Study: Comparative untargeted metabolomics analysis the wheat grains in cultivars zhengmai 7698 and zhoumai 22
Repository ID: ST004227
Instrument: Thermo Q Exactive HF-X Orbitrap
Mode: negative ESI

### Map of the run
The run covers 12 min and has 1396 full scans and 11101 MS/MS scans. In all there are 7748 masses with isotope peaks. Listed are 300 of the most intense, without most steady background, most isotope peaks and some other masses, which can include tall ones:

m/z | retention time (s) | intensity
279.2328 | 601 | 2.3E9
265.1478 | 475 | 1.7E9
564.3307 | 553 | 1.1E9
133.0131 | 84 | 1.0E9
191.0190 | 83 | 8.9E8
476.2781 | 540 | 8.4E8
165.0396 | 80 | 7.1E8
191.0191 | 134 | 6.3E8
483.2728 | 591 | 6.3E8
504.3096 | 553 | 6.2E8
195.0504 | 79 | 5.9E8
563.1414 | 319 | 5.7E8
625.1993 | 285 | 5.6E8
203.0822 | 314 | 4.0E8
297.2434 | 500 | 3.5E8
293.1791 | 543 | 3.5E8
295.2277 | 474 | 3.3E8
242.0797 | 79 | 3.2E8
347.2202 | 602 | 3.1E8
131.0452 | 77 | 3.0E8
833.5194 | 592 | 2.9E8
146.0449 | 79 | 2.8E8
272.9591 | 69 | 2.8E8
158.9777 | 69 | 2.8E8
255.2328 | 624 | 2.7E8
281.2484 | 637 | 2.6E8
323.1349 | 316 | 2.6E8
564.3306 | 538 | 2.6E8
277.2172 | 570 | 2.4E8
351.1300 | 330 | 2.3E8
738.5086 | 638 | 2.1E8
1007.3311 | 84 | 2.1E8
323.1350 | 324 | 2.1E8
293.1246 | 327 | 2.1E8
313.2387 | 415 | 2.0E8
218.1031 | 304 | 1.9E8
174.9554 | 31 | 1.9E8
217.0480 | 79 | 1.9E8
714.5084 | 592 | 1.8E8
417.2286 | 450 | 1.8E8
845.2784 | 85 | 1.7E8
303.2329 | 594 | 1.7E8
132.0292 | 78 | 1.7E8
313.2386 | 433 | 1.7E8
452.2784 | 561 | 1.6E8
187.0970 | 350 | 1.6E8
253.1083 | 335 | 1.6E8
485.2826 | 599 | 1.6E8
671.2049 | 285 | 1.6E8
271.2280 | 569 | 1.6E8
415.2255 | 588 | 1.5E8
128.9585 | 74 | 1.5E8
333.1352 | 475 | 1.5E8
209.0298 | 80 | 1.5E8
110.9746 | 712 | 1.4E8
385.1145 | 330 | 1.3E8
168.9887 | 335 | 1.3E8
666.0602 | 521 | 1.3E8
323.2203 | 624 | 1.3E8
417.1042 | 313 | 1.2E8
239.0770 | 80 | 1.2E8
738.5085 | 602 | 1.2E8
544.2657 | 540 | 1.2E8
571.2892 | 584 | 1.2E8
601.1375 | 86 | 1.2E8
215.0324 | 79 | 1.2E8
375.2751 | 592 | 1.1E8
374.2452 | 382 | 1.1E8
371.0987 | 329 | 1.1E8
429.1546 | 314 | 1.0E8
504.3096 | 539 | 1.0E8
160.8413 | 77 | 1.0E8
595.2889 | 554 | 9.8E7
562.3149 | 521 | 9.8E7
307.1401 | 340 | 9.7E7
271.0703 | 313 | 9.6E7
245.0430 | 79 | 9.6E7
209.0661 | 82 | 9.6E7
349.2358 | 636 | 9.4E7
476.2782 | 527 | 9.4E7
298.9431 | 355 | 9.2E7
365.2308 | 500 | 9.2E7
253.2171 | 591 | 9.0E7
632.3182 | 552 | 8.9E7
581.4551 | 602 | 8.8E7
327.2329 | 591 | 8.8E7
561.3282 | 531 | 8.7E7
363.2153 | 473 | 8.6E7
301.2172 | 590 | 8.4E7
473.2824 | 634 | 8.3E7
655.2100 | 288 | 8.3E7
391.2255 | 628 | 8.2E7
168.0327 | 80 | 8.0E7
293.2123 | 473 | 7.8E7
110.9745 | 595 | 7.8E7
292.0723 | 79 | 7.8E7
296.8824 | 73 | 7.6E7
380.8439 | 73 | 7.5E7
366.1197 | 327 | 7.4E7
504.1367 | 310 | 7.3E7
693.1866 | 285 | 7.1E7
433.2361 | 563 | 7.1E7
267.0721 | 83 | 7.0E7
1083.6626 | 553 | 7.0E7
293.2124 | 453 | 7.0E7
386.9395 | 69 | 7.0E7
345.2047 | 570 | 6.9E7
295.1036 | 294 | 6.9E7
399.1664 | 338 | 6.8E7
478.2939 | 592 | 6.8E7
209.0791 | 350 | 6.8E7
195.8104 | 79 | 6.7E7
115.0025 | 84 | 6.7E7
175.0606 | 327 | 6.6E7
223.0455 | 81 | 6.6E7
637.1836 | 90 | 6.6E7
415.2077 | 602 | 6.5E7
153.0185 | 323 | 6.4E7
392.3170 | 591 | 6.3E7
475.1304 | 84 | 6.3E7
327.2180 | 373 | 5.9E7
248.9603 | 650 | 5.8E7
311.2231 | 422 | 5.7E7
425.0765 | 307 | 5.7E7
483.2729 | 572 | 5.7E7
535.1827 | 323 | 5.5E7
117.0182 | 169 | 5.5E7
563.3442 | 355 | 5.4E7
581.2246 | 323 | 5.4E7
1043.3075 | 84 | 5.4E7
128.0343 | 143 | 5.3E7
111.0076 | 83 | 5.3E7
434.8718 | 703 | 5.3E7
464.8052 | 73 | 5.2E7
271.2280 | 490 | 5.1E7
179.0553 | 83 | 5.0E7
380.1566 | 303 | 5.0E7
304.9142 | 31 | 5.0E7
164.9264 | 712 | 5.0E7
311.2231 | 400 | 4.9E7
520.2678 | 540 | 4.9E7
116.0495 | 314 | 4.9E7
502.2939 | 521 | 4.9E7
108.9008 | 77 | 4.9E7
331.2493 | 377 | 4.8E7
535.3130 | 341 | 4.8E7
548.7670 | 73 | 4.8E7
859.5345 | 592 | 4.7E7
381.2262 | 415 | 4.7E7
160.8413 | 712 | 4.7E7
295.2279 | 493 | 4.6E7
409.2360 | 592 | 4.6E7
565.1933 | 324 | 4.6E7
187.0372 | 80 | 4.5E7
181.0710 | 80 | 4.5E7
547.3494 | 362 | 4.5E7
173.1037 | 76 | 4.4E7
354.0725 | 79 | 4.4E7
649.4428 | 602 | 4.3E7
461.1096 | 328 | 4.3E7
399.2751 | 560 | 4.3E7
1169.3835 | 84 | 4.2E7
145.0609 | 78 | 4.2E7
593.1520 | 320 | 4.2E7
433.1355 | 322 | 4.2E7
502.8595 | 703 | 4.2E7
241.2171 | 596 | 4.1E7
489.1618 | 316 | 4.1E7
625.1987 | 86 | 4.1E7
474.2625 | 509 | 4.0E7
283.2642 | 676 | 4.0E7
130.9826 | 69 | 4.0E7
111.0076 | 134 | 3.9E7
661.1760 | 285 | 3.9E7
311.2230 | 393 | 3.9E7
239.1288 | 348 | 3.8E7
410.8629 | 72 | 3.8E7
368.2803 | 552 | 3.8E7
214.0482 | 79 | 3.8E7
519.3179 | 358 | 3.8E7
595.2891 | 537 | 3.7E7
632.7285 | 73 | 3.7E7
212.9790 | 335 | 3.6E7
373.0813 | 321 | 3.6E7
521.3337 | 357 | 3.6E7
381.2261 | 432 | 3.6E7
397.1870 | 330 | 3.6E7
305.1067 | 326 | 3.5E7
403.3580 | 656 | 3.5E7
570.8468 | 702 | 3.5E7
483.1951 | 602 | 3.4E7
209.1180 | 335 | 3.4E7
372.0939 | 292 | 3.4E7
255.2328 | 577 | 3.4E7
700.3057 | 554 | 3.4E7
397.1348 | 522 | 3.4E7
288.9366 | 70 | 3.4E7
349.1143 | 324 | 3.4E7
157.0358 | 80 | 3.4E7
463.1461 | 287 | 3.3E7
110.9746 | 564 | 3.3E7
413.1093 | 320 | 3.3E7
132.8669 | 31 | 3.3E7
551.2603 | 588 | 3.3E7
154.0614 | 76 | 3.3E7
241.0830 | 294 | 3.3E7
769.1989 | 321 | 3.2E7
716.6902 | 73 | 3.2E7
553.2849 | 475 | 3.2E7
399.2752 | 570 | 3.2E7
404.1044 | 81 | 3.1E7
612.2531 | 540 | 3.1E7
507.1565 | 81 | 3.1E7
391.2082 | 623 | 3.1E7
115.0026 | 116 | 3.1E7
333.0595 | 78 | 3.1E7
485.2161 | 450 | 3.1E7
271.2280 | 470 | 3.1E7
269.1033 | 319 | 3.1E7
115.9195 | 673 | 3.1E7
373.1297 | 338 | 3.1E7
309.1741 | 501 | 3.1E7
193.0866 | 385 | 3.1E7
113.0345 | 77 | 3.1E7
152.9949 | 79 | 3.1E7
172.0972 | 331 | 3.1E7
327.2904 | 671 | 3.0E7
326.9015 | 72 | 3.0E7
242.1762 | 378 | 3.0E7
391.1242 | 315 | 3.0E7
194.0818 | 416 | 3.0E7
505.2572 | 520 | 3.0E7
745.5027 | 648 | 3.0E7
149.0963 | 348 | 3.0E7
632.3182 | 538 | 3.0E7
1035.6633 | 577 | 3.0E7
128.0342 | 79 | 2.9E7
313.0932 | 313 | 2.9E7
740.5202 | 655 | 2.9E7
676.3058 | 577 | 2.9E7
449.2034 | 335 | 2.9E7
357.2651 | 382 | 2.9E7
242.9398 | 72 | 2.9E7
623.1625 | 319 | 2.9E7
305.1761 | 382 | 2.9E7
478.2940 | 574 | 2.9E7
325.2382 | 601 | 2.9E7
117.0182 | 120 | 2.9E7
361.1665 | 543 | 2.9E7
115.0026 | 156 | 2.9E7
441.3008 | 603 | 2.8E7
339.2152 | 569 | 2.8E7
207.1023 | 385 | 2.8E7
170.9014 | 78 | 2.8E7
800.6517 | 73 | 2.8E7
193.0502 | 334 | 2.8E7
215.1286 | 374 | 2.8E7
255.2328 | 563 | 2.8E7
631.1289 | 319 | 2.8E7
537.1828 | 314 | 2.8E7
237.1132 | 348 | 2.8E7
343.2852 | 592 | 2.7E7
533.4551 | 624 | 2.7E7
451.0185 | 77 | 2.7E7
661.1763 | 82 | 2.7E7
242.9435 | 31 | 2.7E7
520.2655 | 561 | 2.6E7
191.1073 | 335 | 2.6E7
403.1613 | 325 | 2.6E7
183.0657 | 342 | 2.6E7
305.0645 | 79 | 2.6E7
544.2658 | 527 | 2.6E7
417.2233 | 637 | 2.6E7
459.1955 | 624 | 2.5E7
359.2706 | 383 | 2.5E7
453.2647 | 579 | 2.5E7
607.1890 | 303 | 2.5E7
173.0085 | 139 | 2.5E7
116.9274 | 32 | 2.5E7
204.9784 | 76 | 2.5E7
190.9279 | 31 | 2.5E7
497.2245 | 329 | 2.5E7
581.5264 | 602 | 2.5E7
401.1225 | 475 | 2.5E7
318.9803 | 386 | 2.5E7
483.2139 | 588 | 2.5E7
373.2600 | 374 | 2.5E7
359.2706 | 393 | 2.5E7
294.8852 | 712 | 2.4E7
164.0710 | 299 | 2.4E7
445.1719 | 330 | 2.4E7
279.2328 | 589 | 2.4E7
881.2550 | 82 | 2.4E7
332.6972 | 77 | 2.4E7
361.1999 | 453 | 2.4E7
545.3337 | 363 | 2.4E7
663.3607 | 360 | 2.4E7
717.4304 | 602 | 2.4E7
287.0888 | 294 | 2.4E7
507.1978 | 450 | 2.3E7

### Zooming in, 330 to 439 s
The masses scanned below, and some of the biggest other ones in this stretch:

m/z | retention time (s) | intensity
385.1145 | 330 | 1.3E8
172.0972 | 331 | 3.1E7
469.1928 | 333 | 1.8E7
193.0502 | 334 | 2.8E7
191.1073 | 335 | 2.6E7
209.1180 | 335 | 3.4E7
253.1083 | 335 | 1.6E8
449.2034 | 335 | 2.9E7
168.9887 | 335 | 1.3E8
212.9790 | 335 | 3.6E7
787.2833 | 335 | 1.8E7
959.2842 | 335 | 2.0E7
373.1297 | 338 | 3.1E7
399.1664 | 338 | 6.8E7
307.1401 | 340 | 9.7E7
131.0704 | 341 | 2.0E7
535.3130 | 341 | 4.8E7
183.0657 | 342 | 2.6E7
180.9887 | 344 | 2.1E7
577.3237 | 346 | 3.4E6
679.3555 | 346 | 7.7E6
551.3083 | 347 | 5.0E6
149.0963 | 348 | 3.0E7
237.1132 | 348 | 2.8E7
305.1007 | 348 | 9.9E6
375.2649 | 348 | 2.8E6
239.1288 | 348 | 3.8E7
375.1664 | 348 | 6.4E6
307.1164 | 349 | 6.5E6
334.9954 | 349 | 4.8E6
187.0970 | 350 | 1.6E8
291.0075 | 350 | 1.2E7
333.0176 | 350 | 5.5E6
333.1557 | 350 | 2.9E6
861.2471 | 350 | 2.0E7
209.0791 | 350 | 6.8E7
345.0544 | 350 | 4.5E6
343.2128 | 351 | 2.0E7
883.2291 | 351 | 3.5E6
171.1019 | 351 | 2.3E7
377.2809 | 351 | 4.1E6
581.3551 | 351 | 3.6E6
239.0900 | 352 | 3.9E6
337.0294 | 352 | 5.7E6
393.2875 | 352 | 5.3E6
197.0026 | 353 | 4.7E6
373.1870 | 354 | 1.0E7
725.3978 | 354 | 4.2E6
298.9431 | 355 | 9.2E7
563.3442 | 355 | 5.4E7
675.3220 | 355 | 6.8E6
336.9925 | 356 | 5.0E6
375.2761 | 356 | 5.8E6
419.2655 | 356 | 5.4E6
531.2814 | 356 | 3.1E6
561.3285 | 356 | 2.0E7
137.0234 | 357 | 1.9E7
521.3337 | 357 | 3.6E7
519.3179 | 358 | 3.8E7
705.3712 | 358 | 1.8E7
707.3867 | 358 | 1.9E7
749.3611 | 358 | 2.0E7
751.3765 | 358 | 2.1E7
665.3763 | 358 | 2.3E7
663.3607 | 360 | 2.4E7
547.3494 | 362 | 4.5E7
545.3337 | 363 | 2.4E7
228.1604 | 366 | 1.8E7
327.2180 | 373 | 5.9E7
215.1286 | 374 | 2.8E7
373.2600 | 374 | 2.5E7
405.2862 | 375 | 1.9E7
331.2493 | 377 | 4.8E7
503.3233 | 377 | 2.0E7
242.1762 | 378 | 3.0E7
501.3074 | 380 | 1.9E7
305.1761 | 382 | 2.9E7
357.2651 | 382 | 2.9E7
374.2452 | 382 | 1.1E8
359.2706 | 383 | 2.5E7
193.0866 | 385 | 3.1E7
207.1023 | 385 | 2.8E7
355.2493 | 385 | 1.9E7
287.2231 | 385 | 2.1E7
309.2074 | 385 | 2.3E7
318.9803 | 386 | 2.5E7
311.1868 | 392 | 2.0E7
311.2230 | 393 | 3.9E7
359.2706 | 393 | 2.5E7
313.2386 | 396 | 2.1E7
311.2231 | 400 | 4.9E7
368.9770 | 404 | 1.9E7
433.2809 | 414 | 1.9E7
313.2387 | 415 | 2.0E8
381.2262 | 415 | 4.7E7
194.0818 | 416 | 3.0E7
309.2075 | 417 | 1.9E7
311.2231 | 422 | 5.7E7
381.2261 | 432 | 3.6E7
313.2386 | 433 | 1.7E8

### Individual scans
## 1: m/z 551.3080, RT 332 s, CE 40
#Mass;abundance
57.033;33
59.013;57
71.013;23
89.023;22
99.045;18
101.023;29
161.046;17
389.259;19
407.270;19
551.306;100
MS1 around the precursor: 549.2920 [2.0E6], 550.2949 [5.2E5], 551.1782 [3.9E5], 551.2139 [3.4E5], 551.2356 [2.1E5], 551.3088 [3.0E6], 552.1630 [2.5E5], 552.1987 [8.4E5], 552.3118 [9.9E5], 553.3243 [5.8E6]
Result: Tentative composition C26H47O12-. Another ion of the same compound would help confirm this.
Peak formulas, by exact mass: 551.306 = precursor | 101.023 = C4H5O3- | 99.045 = C5H7O2- | 89.023 = C3H5O3- | 71.013 = C3H3O2- | 59.013 = C2H3O2- | 57.033 = C3H5O-

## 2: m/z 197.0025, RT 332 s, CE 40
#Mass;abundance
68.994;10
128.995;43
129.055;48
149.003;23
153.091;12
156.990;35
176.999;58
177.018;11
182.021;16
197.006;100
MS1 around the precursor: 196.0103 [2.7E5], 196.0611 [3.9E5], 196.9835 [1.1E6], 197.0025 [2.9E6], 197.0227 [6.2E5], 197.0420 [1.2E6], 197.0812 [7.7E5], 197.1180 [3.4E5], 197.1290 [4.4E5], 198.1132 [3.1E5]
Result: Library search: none. Formula: undetermined. The spectrum may be mixed.

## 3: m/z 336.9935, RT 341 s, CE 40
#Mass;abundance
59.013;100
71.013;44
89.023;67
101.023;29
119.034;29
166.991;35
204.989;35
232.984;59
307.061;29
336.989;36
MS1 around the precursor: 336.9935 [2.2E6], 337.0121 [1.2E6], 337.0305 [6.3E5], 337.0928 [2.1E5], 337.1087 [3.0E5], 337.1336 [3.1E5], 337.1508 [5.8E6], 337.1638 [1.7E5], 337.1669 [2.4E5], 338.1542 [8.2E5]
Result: Tentative composition C8H5F7NaO5-. Another ion of the same compound would help confirm this. The spectrum may be mixed.
Peak formulas, by exact mass: 336.989 = precursor | 204.989 = C3H3F5NaO3- | 101.023 = C4H5O3- | 89.023 = C3H5O3- | 71.013 = C3H3O2- | 59.013 = C2H3O2-

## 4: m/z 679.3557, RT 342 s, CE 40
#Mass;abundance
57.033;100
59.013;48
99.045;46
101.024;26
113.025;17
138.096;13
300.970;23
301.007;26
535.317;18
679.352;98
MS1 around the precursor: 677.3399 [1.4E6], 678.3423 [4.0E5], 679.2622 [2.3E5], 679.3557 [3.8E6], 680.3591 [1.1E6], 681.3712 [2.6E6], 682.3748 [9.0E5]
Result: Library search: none. Formula: undetermined.

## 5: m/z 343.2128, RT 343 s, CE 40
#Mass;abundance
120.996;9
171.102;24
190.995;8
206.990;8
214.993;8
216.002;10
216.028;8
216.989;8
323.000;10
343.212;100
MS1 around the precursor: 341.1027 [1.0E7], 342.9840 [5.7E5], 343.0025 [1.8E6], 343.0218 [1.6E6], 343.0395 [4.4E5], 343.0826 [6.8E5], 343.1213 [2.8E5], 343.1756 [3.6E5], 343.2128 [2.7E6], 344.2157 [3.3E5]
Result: Tentative composition C18H31O6-. The spectrum may be mixed.

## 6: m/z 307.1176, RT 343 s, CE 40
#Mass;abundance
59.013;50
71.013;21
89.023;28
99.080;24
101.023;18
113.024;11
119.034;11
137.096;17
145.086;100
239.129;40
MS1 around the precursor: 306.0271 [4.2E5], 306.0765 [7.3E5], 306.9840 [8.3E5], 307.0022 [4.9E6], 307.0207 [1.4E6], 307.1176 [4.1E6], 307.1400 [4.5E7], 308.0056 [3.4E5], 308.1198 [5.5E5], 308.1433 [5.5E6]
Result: Tentative composition C14H20NaO6-. Another ion of the same compound would help confirm this. The spectrum may be mixed.
Peak formulas, by exact mass: 145.086 = C7H13O3- | 137.096 = C9H13O- | 119.034 = C4H7O4- | 113.024 = C5H5O3- | 101.023 = C4H5O3- | 99.080 = C6H11O- | 89.023 = C3H5O3- | 71.013 = C3H3O2- | 59.013 = C2H3O2-

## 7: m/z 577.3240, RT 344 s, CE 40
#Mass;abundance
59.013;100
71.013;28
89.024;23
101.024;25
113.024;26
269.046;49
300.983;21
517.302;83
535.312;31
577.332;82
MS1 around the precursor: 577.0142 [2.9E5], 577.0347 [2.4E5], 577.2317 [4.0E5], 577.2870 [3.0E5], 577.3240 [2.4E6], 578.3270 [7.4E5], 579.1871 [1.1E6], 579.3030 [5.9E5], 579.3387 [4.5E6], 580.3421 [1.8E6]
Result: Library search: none. Formula: undetermined.

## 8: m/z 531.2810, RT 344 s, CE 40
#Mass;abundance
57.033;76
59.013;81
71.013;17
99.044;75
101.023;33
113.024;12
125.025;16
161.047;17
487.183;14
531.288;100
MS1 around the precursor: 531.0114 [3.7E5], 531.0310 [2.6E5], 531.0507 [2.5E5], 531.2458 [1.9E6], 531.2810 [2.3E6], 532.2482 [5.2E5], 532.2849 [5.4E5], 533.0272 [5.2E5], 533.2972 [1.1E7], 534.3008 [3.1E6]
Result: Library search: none. Formula: undetermined. The spectrum may be mixed.

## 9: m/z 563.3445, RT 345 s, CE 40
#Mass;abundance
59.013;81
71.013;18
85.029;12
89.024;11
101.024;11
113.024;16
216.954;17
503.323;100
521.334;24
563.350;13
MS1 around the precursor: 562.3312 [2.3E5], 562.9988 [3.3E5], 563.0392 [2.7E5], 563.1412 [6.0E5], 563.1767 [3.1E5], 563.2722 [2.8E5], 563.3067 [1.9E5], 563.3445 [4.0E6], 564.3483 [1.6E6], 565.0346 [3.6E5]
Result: Tentative composition C28H51O11-. Another ion of the same compound would help confirm this.
Peak formulas, by exact mass: 113.024 = C5H5O3- | 101.024 = C4H5O3- | 89.024 = C3H5O3- | 85.029 = C4H5O2- | 71.013 = C3H3O2- | 59.013 = C2H3O2-

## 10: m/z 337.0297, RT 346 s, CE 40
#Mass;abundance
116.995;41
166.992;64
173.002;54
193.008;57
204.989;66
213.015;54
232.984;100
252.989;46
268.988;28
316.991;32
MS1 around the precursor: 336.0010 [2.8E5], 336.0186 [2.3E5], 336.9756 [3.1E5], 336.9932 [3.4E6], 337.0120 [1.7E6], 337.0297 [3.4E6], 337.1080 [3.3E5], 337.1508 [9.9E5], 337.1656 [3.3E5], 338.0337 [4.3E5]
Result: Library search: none. Formula: undetermined. The spectrum may be mixed.

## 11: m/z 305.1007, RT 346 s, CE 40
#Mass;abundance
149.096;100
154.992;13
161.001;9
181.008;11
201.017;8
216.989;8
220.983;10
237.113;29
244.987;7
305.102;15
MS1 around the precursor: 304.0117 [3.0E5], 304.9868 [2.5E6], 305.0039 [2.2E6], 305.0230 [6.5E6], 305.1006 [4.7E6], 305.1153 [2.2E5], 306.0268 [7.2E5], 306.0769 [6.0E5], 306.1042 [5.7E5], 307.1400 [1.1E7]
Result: Ion C14H18NaO6-, likely [M-H+HCOONa]- of C13H18O4; structure open. Another ion of the same compound would help confirm this.
Peak formulas, by exact mass: 305.102 = precursor | 149.096 = C10H13O-

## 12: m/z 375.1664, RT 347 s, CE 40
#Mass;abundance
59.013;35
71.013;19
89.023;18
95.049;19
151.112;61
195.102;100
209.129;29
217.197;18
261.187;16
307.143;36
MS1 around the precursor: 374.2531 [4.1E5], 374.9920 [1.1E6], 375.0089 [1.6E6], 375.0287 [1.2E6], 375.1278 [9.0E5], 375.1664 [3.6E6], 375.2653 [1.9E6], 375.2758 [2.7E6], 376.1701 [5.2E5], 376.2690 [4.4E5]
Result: The ion is C17H27O9-. May be an in-source fragment.
Peak formulas, by exact mass: 195.102 = C11H15O3- | 151.112 = C10H15O- | 95.049 = C6H7O- | 89.023 = C3H5O3- | 71.013 = C3H3O2- | 59.013 = C2H3O2-

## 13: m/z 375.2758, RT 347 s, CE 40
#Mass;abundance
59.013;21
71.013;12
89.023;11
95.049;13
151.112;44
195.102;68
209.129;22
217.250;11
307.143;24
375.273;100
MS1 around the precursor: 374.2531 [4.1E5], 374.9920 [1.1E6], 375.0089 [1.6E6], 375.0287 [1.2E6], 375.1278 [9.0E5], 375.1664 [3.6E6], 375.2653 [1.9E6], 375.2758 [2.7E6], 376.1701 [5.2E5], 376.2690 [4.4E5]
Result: Ion C20H39O6-, likely [M-H]- of C20H40O6; structure open. The spectrum may be mixed.
Peak formulas, by exact mass: 375.273 = precursor | 195.102 = C11H15O3- | 151.112 = C10H15O- | 95.049 = C6H7O- | 89.023 = C3H5O3- | 71.013 = C3H3O2- | 59.013 = C2H3O2-

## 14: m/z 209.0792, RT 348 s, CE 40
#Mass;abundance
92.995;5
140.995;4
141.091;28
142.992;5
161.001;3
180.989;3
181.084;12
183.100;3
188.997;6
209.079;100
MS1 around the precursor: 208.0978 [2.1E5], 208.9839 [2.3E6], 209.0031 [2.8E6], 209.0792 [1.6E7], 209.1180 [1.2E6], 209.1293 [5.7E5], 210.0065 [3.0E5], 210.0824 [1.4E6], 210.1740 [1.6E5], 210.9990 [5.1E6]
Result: [M+Na-2H]- of C9H16O4, probably Azelaic acid, O=C(O)CCCCCCCC(=O)O. Likely class: Fatty Acyls. Another ion of the same compound would help confirm this.
Peak formulas, by exact mass: 209.079 = precursor | 181.084 = C8H14NaO3- | 141.091 = C8H13O2- (*CCCCCCCC(=O)O) | 92.995 = C3H2NaO2-

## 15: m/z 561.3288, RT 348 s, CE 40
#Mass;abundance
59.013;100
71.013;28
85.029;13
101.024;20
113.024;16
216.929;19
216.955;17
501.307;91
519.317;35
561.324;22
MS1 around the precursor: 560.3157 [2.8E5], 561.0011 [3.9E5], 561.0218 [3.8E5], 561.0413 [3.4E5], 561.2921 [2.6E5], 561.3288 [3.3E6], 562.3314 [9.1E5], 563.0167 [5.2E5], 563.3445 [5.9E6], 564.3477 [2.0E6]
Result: The ion is C28H49O11-. Another ion of the same compound would help confirm this.
Peak formulas, by exact mass: 561.324 = precursor | 113.024 = C5H5O3- | 101.024 = C4H5O3- | 85.029 = C4H5O2- | 71.013 = C3H3O2- | 59.013 = C2H3O2-

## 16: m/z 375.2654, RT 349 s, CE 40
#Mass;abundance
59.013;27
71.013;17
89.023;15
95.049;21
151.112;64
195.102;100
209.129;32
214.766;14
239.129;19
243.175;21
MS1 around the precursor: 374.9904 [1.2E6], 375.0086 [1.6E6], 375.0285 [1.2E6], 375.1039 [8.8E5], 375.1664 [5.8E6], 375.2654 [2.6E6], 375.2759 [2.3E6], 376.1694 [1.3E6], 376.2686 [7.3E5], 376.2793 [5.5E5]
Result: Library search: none. Formula: undetermined. The spectrum may be mixed.

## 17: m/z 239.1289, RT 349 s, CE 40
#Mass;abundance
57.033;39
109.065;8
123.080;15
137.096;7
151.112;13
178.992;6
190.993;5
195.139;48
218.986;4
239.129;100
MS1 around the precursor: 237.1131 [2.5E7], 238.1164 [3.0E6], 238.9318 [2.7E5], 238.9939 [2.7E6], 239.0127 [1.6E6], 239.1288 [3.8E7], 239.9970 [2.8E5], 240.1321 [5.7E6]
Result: Ion C13H19O4-, likely [M-H]- of C13H20O4; structure open.
Peak formulas, by exact mass: 239.129 = precursor | 195.139 = C12H19O2- | 151.112 = C10H15O- | 137.096 = C9H13O- | 123.080 = C8H11O- | 109.065 = C7H9O- | 57.033 = C3H5O-

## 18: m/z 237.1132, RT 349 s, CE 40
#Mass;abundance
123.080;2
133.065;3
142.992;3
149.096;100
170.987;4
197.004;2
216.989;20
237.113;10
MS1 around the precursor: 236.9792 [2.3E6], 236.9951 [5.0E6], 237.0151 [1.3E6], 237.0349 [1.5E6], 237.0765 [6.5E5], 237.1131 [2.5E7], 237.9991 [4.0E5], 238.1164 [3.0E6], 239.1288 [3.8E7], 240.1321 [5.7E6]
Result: Appears at about the same time as scan 11, and the two masses fit one molecule, C13H18O4, as [M-H+HCOONa]- there and [M-H]- here. From this scan alone: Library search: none. Candidate ion formulas, none certain: C13H17O4-, score 0.77. If right, neutral C13H18O4, [M-H]-.

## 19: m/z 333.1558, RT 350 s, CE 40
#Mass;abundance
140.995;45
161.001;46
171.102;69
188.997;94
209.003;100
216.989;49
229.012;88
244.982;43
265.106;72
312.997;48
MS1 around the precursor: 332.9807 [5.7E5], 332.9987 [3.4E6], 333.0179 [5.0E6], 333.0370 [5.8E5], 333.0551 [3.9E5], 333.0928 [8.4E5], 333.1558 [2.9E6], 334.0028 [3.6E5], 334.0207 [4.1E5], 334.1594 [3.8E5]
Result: Tentative composition C15H25O8-. May be an in-source fragment. Some main peaks are unassigned, so the spectrum may be mixed. The spectrum may be mixed.

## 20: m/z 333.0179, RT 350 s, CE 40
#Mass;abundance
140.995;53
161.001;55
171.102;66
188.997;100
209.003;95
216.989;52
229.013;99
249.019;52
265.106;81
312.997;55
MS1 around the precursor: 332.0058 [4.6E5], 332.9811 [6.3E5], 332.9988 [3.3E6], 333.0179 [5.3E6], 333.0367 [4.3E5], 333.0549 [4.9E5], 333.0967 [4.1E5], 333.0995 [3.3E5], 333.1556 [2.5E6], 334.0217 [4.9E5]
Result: Reads as cobalt adduct ion (CoC7H18N2O7S-). The spectrum may be mixed.

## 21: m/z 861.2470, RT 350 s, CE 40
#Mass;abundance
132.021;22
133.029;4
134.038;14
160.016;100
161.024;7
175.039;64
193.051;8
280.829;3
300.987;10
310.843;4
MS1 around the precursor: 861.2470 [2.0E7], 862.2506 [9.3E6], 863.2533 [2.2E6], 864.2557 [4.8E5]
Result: Tentatively COc1cc(C=CC(=O)OCC2OC(COC(C)=O)(OC3OC(COC(C)=O)C(OC(C)=O)C(OC(C)=O)C3O)C(OC(=O)C=Cc3ccc(O)c(OC)c3)C2O)ccc1O or a related isomer (C40H46O21, [M-H]-). Likely class: Carboxylic acids and derivatives.
Peak formulas, by exact mass: 175.039 = C10H7O3- | 161.024 = C9H5O3- | 133.029 = C8H5O2-

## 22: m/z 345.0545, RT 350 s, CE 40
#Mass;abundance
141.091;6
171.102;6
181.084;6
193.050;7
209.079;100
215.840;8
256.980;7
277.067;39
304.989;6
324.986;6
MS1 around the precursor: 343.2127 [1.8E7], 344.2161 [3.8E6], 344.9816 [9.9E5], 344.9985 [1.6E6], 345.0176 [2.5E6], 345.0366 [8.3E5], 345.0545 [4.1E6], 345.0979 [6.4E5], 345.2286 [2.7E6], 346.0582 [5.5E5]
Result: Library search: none. Formula: undetermined. The spectrum may be mixed.

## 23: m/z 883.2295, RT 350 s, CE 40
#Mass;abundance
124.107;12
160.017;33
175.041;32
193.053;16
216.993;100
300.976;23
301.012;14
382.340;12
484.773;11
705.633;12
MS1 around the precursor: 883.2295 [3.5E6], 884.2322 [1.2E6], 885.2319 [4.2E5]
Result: Elutes with scan 21, and together they fit one molecule, C40H46O21, as [M-H]- there and [M+Na-2H]- here. That would make the ion C40H44NaO21-.

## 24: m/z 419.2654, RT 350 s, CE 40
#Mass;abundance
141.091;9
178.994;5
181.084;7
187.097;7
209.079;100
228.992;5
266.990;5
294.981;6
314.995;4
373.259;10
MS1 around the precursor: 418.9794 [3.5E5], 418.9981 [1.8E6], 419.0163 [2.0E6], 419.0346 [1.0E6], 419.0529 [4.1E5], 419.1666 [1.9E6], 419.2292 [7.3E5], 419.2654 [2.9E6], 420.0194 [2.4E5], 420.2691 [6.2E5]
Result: Tentative composition C21H39O8-. Another ion of the same compound would help confirm this. Some main peaks are unassigned, so the spectrum may be mixed. The spectrum may be mixed.

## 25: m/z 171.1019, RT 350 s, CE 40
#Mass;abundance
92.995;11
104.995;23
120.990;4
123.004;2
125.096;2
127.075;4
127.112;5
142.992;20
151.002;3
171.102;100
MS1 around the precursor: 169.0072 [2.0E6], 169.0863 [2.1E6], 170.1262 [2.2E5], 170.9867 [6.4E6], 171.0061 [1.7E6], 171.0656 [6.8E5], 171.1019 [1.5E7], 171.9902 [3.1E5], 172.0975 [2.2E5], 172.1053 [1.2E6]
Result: Tentative composition C9H15O3-. May be an in-source fragment.

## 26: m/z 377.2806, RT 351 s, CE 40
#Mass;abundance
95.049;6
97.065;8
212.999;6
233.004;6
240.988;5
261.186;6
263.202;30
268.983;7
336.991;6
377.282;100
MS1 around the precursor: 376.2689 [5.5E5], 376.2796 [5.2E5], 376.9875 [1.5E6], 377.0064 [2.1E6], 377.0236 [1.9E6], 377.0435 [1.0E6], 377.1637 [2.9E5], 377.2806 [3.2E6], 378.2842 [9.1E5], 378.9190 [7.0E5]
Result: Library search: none. Formula: undetermined. The spectrum may be mixed.

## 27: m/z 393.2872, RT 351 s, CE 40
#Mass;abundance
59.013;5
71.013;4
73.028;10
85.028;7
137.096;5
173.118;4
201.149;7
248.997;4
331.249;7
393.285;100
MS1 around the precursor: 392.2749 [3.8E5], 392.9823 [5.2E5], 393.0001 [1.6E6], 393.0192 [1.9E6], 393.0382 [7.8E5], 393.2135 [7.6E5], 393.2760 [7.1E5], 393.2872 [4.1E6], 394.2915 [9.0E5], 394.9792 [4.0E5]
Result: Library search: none. Formula: undetermined. The spectrum may be mixed.

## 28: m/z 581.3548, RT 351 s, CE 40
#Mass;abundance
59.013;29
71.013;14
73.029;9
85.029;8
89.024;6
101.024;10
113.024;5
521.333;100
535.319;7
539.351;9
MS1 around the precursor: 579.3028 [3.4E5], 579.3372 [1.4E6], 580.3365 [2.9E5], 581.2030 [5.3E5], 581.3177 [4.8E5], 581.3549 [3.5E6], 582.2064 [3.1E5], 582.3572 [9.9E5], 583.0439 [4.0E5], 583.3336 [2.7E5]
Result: Tentative composition C28H53O12-. Another ion of the same compound would help confirm this.

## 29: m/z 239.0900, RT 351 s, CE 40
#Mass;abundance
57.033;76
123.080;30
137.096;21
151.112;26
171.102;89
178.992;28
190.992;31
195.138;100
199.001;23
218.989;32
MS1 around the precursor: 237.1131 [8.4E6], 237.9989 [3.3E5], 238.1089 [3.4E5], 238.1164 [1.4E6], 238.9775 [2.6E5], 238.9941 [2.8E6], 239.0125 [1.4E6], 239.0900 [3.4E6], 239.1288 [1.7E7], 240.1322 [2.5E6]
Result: Tentative composition C10H16NaO5-. Another ion of the same compound would help confirm this. The spectrum may be mixed.
Peak formulas, by exact mass: 171.102 = C9H15O3- | 137.096 = C9H13O- | 123.080 = C8H11O- | 57.033 = C3H5O-

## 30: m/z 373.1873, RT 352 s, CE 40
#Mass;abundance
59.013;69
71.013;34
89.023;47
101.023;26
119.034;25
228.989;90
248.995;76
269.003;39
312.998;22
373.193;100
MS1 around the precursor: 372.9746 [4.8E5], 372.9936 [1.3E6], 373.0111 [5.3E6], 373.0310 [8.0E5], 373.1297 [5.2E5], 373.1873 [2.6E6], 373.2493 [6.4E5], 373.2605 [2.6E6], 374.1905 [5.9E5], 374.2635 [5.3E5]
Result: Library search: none. Formula: undetermined. The spectrum may be mixed.

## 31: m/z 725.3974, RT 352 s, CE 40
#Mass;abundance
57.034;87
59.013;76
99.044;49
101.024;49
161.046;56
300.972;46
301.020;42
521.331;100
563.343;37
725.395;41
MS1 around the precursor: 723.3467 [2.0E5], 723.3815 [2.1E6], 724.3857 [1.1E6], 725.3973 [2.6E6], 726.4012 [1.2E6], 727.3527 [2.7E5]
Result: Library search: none. Formula: undetermined.

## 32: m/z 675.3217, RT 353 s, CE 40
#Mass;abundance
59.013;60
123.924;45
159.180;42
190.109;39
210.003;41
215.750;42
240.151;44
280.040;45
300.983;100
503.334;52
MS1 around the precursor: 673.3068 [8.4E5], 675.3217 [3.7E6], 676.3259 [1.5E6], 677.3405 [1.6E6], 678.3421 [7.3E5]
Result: The ion is C30H50F3O13-. Another ion of the same compound would help confirm this.
Peak formulas, by exact mass: 240.151 = C14H21FO2-• | 59.013 = C2H3O2-

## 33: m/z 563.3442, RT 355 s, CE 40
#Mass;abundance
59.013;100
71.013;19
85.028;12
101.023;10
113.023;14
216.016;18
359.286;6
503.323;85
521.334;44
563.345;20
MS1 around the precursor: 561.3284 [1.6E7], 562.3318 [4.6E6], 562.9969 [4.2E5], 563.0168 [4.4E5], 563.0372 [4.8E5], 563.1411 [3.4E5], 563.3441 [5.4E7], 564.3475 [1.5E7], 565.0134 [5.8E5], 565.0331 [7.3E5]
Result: The ion is C28H51O11-.
Peak formulas, by exact mass: 563.345 = precursor | 113.023 = C5H5O3- | 101.023 = C4H5O3- | 85.028 = C4H5O2- | 71.013 = C3H3O2- | 59.013 = C2H3O2-

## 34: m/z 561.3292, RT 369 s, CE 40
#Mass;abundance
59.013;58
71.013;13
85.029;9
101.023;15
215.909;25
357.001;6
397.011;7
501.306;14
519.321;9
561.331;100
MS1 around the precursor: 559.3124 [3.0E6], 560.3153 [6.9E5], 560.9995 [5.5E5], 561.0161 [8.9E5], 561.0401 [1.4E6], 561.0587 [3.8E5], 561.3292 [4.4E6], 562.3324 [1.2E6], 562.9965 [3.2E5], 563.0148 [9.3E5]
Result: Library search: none. Candidate ion formulas, none certain: C23H54N4O5PS2-, score 0.16.

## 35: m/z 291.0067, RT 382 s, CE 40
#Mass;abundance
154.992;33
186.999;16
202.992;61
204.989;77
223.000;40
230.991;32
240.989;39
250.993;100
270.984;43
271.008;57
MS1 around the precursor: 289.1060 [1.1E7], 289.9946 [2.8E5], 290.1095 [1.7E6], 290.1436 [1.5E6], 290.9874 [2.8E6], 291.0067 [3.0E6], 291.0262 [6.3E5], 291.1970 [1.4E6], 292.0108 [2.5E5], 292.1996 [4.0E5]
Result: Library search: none. Formula: undetermined. The spectrum may be mixed.

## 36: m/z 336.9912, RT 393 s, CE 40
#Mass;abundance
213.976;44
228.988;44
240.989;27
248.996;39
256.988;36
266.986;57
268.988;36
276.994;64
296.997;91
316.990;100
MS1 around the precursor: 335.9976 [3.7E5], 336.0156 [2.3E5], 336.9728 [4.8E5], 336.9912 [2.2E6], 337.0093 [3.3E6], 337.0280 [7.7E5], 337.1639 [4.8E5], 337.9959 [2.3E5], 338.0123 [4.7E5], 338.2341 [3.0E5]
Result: Likely metal adduct ion. The spectrum may be mixed.

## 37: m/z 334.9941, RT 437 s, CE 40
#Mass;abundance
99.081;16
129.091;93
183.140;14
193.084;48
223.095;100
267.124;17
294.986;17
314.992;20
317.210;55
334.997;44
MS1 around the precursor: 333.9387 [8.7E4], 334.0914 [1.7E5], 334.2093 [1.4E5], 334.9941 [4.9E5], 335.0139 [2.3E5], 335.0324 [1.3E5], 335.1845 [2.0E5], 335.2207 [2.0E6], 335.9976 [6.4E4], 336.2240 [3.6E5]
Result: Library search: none. Formula: undetermined. The spectrum may be mixed.

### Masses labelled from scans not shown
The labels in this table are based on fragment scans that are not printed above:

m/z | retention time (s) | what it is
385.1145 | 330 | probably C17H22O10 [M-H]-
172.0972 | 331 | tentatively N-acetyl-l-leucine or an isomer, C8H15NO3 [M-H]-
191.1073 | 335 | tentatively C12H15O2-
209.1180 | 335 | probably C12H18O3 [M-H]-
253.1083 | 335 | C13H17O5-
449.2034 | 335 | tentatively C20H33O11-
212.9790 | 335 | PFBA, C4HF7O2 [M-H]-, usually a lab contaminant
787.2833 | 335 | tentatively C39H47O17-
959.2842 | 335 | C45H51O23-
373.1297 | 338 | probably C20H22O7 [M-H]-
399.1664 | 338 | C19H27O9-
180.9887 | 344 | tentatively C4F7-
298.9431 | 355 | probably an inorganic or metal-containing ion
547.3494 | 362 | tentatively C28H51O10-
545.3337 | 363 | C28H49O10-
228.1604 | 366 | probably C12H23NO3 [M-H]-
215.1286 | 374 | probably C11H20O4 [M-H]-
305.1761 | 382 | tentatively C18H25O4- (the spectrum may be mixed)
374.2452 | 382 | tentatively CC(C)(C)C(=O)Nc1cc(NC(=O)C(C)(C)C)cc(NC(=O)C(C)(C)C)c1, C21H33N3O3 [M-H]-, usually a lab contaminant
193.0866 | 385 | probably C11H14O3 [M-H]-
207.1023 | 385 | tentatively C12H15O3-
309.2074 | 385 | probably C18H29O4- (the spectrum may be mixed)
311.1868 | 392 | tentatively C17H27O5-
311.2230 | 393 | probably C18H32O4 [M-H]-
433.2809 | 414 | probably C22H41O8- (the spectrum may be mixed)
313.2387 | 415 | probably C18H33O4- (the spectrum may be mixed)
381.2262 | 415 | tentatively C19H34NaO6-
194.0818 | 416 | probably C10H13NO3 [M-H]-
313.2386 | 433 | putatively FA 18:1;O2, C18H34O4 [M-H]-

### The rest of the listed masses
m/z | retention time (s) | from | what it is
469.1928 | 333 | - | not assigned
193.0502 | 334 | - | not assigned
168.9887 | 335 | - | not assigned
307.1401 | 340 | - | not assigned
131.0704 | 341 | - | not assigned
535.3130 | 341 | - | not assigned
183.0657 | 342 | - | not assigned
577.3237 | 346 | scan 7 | not assigned
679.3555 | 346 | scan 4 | not assigned
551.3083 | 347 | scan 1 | tentatively C26H47O12-
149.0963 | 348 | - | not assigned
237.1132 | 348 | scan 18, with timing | probably [M-H]- of the molecule that gives 305.1007 (C13H18O4)
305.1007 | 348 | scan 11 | probably C13H18O4 [M-H+HCOONa]-
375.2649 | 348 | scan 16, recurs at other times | not assigned (perhaps background, or a peak's tail)
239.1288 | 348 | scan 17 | probably C13H20O4 [M-H]-
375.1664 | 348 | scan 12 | C17H27O9-
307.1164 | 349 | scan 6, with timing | probably [M-H+HCOONa]- of the molecule that gives 239.1288 (C13H20O4)
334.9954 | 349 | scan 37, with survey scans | probably an isotope peak of 332.9982
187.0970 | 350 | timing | probably [M-H]- of the molecule that gives 209.0791 (likely Azelaic acid)
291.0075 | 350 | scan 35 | not assigned
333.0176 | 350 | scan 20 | probably a cobalt adduct ion
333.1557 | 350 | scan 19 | tentatively C15H25O8- (the spectrum may be mixed)
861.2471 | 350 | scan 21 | tentatively COc1cc(C=CC(=O)OCC2OC(COC(C)=O)(OC3OC(COC(C)=O)C(OC(C)=O)C(OC(C)=O)C3O)C(OC(=O)C=Cc3ccc(O)c(OC)c3)C2O)ccc1O or an isomer, C40H46O21 [M-H]-
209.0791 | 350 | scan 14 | likely Azelaic acid, C9H16O4 [M+Na-2H]-
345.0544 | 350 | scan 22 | not assigned
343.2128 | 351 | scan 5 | tentatively C18H31O6- (the spectrum may be mixed)
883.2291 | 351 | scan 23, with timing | probably [M+Na-2H]- of the molecule that gives 861.2471 (C40H46O21)
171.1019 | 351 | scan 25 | tentatively C9H15O3-
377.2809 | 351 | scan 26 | not assigned
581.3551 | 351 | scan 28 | tentatively C28H53O12-
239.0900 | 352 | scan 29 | tentatively C10H16NaO5- (the spectrum may be mixed)
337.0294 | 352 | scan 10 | not assigned
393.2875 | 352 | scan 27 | not assigned
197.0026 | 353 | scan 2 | not assigned
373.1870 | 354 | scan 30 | not assigned
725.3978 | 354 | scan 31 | not assigned
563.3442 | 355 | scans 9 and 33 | tentatively C28H51O11-
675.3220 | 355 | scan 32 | probably C30H50F3O13-
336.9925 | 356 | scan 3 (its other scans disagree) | tentatively C8H5F7NaO5- (the spectrum may be mixed)
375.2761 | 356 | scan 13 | probably C20H40O6 [M-H]- (the spectrum may be mixed)
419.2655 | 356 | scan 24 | tentatively C21H39O8- (the spectrum may be mixed)
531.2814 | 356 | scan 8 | not assigned
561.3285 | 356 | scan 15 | probably C28H49O11-
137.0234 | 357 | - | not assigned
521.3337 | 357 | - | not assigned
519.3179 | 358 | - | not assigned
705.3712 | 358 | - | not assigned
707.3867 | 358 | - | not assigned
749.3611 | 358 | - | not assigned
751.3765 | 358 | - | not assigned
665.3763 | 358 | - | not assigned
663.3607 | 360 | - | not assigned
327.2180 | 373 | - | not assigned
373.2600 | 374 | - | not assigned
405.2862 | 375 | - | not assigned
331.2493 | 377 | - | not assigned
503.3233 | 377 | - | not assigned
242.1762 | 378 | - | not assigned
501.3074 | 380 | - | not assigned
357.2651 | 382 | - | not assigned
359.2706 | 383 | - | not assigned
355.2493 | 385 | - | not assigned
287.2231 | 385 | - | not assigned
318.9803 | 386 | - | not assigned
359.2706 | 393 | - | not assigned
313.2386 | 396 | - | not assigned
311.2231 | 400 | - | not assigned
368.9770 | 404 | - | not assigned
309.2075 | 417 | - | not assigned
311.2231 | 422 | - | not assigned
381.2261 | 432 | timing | probably [M-H+HCOONa]- of the molecule that gives 313.2386 (putatively FA 18:1;O2)

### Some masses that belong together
- At 348 s, 2 masses probably come from one molecule, C13H18O4: 305.1007 [M-H+HCOONa]- and 237.1132 [M-H]-.
- At 348 s, 2 masses probably come from one molecule, C13H20O4: 239.1288 [M-H]- and 307.1164 [M-H+HCOONa]-.
- At 350 s, 2 masses probably come from one molecule, tentatively COc1cc(C=CC(=O)OCC2OC(COC(C)=O)(OC3OC(COC(C)=O)C(OC(C)=O)C(OC(C)=O)C3O)C(OC(=O)C=Cc3ccc(O)c(OC)c3)C2O)ccc1O or an isomer (C40H46O21): 861.2471 [M-H]- and 883.2291 [M+Na-2H]-.
- At 350 s, 2 masses probably come from one molecule, likely Azelaic acid (C9H16O4): 209.0791 [M+Na-2H]- and 187.0970 [M-H]-.
- At 433 s, 2 masses probably come from one molecule, putatively FA 18:1;O2 (C18H34O4): 313.2386 [M-H]- and 381.2261 [M-H+HCOONa]-.